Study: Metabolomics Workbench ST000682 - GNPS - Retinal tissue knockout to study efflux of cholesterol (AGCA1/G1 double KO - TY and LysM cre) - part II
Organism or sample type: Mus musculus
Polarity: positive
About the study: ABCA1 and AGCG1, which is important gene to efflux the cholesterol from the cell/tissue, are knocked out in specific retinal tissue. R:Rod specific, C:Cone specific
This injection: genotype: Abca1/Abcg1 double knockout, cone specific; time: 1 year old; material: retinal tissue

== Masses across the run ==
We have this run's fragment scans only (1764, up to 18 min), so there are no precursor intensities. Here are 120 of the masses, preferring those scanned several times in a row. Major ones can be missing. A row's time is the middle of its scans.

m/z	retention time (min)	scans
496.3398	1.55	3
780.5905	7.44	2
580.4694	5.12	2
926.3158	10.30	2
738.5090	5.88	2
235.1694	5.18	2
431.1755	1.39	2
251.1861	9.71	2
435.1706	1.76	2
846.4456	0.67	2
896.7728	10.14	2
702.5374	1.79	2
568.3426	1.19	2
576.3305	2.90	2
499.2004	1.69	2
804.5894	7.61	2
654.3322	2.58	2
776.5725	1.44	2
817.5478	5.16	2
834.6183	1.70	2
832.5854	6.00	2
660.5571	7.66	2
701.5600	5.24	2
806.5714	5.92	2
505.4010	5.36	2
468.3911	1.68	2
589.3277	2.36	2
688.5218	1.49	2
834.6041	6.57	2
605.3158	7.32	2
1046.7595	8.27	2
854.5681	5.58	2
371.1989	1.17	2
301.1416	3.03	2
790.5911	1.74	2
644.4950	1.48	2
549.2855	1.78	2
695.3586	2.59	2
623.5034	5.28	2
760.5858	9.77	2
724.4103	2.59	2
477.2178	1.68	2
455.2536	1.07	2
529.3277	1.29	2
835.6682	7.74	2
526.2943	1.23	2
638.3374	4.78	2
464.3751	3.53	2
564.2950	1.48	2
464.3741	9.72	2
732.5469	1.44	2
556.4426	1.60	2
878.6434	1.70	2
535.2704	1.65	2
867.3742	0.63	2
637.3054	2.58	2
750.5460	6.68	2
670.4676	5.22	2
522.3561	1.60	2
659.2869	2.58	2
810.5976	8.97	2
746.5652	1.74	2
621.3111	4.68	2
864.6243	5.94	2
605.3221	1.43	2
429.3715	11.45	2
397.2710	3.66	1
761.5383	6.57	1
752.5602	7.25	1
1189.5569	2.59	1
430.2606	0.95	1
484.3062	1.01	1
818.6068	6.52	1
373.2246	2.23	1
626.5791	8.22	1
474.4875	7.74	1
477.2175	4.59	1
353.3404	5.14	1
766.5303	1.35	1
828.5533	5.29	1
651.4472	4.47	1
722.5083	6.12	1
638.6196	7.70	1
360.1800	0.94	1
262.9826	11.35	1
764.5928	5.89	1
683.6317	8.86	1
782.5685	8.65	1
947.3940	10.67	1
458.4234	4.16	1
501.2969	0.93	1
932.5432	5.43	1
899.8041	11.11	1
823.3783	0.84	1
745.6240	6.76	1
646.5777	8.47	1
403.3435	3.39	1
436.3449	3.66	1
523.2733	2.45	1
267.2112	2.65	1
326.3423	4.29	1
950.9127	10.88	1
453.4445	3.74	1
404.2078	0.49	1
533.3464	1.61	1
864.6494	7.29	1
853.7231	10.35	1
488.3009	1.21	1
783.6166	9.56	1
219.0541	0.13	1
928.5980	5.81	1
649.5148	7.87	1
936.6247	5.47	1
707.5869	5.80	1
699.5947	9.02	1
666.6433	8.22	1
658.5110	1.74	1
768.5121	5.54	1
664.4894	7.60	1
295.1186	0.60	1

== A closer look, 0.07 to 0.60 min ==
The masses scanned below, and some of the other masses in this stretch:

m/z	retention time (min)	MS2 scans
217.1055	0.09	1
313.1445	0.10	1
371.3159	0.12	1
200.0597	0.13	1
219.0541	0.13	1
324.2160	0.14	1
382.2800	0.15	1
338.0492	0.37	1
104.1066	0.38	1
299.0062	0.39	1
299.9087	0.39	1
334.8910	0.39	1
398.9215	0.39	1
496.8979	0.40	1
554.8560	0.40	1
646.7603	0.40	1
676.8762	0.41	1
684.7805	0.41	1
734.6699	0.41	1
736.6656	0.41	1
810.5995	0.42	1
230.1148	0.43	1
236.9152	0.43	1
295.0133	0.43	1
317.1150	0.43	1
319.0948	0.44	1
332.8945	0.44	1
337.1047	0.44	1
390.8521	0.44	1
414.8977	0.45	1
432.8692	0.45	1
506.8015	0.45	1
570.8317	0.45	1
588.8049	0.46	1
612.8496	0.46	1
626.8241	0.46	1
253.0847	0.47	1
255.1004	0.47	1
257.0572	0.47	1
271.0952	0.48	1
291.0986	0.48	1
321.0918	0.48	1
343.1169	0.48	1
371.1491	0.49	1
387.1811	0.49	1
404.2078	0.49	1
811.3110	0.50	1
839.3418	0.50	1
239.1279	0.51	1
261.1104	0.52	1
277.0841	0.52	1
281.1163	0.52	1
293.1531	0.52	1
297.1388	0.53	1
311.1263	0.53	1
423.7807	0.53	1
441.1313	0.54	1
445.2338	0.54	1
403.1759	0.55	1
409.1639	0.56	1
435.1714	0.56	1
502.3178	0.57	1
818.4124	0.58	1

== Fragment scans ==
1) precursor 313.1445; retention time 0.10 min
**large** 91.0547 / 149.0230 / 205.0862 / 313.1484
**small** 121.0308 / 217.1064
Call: [M+H]+ of C19H20O4; probably Benzyl butyl phthalate, CCCCOC(=O)c1ccccc1C(=O)OCc1ccccc1 or a near isomer. Likely class: Benzene and substituted derivatives.
Fragment ions:
- 91.0547 C7H7+
- 149.0230 C8H5O3+ (loss of C11H16O)
- 205.0862 C12H13O3+ (loss of C7H8O)
Candidates for C19H20O4 [M+H]+, with the chance of each:
- Benzyl butyl phthalate, CCCCOC(=O)c1ccccc1C(=O)OCc1ccccc1 0.44
- something else 0.56

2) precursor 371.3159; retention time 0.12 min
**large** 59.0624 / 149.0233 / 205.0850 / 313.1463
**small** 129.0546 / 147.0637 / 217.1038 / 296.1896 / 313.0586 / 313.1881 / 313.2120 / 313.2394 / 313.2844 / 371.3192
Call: Ion formula probably C22H43O4+. This spectrum alone may not be enough to confirm it. Some main peaks are unassigned, so the spectrum may be mixed.

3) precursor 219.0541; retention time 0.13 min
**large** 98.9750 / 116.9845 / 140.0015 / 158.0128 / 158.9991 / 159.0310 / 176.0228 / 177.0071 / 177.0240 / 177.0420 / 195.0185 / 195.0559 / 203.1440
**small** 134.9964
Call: Losses from the precursor: C2H2O to 177.0420, C3H6 to 177.0071.

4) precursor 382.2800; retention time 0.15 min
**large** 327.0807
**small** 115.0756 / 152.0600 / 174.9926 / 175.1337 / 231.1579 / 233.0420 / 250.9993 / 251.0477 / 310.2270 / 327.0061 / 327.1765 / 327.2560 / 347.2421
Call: Losses from the precursor: H2O + NH3 to 347.2421. Small ions: 115.0756 C6H11O2+.

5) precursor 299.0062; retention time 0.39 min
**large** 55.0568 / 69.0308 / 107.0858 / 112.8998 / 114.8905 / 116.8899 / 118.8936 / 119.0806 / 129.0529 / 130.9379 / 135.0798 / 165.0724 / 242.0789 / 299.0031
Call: No confident match or formula.

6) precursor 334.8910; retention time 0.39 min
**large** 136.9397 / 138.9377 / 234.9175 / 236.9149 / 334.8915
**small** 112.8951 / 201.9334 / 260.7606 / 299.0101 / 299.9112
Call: Reads as inorganic or metal-containing ion.

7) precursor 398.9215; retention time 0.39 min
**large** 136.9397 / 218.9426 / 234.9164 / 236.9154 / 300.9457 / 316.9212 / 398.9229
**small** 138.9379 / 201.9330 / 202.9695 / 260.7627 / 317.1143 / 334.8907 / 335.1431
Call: Reads as inorganic or metal-containing ion.

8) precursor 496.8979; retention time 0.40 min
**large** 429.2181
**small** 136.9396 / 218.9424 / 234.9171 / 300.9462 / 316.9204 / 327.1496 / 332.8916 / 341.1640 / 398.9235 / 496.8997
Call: Reads as inorganic or metal-containing ion.

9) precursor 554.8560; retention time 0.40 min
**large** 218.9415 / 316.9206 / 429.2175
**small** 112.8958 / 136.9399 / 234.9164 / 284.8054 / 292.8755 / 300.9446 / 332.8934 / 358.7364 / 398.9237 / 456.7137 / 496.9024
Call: Reads as inorganic or metal-containing ion.

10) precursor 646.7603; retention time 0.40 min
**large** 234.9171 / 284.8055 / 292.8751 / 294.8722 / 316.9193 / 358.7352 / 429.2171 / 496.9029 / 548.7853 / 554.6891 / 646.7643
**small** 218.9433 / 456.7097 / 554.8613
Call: Reads as inorganic or metal-containing ion.

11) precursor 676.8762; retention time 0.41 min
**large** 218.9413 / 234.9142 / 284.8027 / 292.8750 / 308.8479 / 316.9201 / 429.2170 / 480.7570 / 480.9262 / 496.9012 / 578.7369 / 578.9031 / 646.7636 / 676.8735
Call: Reads as inorganic or metal-containing ion.

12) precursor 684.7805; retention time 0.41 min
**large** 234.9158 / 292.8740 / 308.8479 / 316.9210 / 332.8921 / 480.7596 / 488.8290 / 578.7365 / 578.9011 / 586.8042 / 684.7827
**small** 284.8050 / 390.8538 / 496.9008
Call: Reads as inorganic or metal-containing ion.

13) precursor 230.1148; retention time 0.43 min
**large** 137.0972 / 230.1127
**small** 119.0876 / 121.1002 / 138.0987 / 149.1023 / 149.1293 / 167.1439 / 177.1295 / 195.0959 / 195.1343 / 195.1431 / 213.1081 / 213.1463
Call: No confident match or formula.

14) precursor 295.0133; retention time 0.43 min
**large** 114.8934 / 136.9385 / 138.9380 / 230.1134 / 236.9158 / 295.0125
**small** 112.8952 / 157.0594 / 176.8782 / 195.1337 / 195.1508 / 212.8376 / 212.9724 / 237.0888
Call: Reads as inorganic or metal-containing ion.

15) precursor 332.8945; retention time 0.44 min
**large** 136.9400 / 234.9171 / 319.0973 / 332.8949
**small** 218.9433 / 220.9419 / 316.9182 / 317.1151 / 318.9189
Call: Reads as inorganic or metal-containing ion.

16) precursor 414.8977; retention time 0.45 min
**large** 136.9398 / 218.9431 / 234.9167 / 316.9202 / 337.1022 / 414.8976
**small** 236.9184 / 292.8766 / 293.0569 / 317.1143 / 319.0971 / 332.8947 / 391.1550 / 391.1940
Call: Reads as inorganic or metal-containing ion.

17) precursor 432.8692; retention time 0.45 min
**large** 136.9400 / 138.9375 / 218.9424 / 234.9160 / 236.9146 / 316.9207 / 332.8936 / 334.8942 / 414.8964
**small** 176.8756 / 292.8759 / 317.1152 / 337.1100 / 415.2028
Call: Reads as inorganic or metal-containing ion.

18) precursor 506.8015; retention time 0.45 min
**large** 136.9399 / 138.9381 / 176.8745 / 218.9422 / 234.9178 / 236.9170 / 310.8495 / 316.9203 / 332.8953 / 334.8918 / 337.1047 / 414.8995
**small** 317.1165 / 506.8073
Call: Reads as inorganic or metal-containing ion.

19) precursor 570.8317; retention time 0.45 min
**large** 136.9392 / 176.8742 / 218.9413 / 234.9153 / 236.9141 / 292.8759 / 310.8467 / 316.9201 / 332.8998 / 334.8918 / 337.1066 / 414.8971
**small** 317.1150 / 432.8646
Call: Reads as inorganic or metal-containing ion.

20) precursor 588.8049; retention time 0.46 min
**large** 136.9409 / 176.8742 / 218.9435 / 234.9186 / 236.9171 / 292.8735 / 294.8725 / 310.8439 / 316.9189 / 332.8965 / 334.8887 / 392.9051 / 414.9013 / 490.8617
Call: Reads as inorganic or metal-containing ion.

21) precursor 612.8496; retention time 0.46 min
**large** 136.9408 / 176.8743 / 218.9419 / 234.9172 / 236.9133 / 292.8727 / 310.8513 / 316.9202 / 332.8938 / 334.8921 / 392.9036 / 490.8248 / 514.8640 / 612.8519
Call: Reads as inorganic or metal-containing ion.

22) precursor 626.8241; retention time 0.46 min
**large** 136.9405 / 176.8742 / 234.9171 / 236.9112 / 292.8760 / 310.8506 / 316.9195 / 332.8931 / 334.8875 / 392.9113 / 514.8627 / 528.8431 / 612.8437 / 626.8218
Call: Reads as inorganic or metal-containing ion.

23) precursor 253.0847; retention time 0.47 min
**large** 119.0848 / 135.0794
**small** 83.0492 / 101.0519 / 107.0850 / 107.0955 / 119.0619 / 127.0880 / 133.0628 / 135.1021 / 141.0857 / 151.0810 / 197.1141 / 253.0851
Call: Formula candidates: C9H18O6P+ 0.31. Small ions: 119.0848 C9H11+, 107.0850 C8H11+.

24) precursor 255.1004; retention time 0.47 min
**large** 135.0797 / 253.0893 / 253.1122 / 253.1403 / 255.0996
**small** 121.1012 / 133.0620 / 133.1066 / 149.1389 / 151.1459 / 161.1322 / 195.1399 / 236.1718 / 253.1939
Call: Small ions: 121.1012 C9H13+.

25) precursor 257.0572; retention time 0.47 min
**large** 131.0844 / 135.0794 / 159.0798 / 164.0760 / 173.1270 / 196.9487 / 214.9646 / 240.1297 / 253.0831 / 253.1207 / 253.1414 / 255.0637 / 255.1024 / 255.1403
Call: Losses from the precursor: H3PO4 to 159.0798.

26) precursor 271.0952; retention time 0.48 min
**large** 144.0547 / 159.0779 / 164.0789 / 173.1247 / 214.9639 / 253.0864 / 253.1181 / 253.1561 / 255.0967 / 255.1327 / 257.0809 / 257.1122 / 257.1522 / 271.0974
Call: Unknown.

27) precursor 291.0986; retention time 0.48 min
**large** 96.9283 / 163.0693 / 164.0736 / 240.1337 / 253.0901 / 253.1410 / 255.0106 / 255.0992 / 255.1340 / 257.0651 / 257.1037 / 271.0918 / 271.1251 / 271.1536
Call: Losses from the precursor: HF to 271.0918.

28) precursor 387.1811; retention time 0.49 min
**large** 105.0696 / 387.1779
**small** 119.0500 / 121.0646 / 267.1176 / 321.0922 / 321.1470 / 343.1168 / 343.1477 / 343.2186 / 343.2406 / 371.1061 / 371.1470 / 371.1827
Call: C22H27O6+; most likely C22H26O6 as [M+H]+. No structure assigned.
Fragment ions:
- 105.0696 C8H9+
- 119.0500 C8H7O+
- 121.0646 C8H9O+
- 267.1176 C21H15+
- 321.1470 C21H21O3+
- 343.1168 C19H19O6+ (loss of C3H8)
- 371.1470 C21H23O6+ (loss of CH4)
- 387.1779 C22H27O6+ precursor
Candidates for C22H26O6 [M+H]+, with the chance of each:
- Cc1ccc(C2OC3COC(c4ccc(C)cc4)OC3C(C(O)CO)O2)cc1 0.43
- Cc1ccc(C2OC3COC(c4ccccc4C)OC3C(C(O)CO)O2)cc1 0.06
- Cc1cccc(C2OC3COC(c4cccc(C)c4)OC3C(C(O)CO)O2)c1 0.05
- something else 0.46

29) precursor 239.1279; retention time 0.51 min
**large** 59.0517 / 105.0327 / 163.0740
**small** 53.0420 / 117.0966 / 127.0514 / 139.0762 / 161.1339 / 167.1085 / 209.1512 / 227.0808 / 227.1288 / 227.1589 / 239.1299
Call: The ion is C13H19O4+. This scan alone may not settle the call.

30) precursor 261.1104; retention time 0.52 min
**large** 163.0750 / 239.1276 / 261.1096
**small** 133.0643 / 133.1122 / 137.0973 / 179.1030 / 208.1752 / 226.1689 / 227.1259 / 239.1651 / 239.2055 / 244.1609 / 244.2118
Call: Ion formula probably C13H18NaO4+.
Fragment ions:
- 163.0750 C10H11O2+ (loss of C3H7NaO2)
- 179.1030 C9H16NaO2+ (loss of C4H2O2)
- 261.1096 C13H18NaO4+ precursor

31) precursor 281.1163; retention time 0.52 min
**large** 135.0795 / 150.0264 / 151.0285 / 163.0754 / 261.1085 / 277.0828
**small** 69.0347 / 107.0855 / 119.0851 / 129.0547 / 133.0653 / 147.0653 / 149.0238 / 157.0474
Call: Losses from the precursor: HF to 261.1085. Small ions: 119.0851 C9H11+, 107.0855 C8H11+.

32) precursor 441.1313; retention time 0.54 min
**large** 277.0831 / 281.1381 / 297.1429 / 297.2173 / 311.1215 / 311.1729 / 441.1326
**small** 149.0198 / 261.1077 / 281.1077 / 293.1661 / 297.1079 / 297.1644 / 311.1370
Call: The ion is C22H26KO7+. This ion alone may not settle the call.

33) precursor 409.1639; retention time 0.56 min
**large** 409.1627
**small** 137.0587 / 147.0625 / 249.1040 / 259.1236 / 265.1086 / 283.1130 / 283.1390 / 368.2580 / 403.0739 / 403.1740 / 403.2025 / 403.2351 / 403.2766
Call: Elutes with scan 28, and the two masses fit one molecule, C22H26O6, as [M+H]+ there and [M+Na]+ here. The ion is then C22H26NaO6+.

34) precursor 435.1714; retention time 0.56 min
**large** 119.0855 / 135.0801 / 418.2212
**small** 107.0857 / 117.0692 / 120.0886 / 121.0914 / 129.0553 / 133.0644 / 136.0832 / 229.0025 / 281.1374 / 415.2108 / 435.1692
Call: Small ions: 129.0553 C6H9O3+, 119.0855 C9H11+, 117.0692 C9H9+.

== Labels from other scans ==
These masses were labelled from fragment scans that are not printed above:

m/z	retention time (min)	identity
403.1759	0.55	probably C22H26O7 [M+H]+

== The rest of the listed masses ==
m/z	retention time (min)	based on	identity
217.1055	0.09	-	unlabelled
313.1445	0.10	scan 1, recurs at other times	likely Benzyl butyl phthalate or an isomer, C19H20O4 [M+H]+, usually a lab contaminant (perhaps background, or a peak's tail)
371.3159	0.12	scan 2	tentatively C22H43O4+ (the spectrum may be mixed)
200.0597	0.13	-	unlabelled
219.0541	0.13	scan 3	unlabelled
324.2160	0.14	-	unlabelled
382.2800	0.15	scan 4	unlabelled
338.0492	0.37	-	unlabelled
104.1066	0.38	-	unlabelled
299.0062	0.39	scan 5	unlabelled
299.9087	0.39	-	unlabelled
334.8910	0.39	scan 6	probably an inorganic or metal-containing ion
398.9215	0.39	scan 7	probably an inorganic or metal-containing ion
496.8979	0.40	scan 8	probably an inorganic or metal-containing ion
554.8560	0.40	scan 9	probably an inorganic or metal-containing ion
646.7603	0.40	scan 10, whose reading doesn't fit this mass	unlabelled
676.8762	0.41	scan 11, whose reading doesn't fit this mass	unlabelled
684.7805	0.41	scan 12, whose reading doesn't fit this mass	unlabelled
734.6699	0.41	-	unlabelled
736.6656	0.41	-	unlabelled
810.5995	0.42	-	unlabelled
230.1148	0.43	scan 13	unlabelled
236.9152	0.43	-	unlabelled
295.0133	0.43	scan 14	probably an inorganic or metal-containing ion
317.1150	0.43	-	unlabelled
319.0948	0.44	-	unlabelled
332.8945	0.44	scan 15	probably an inorganic or metal-containing ion
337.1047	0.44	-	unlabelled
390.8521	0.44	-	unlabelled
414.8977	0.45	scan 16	probably an inorganic or metal-containing ion
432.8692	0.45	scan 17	probably an inorganic or metal-containing ion
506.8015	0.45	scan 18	probably an inorganic or metal-containing ion
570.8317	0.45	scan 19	probably an inorganic or metal-containing ion
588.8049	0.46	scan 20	probably an inorganic or metal-containing ion
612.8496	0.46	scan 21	probably an inorganic or metal-containing ion
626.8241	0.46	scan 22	probably an inorganic or metal-containing ion
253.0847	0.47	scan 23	unlabelled
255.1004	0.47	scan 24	unlabelled
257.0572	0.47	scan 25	unlabelled
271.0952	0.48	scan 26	unlabelled
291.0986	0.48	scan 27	unlabelled
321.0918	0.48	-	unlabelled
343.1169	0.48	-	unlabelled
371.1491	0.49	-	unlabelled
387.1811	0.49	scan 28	probably C22H26O6 [M+H]+
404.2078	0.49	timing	probably [M+NH4]+ of the molecule that gives 387.1811 (C22H26O6)
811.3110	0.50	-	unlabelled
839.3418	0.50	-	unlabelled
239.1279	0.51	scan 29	probably C13H19O4+
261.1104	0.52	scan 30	tentatively C13H18NaO4+
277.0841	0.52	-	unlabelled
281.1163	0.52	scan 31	unlabelled
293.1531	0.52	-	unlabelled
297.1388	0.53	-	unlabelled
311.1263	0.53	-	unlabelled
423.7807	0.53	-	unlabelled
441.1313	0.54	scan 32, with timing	probably [M+K]+ of the molecule that gives 403.1759 (C22H26O7)
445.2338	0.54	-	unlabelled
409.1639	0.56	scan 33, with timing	probably [M+Na]+ of the molecule that gives 387.1811 (C22H26O6)
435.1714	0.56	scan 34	unlabelled
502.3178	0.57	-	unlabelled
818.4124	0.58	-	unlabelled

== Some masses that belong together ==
- At 0.49 min, 3 masses probably come from one molecule, C22H26O6: 387.1811 [M+H]+, 409.1639 [M+Na]+ and 404.2078 [M+NH4]+.
- At 0.55 min, 2 masses probably come from one molecule, C22H26O7: 403.1759 [M+H]+ and 441.1313 [M+K]+.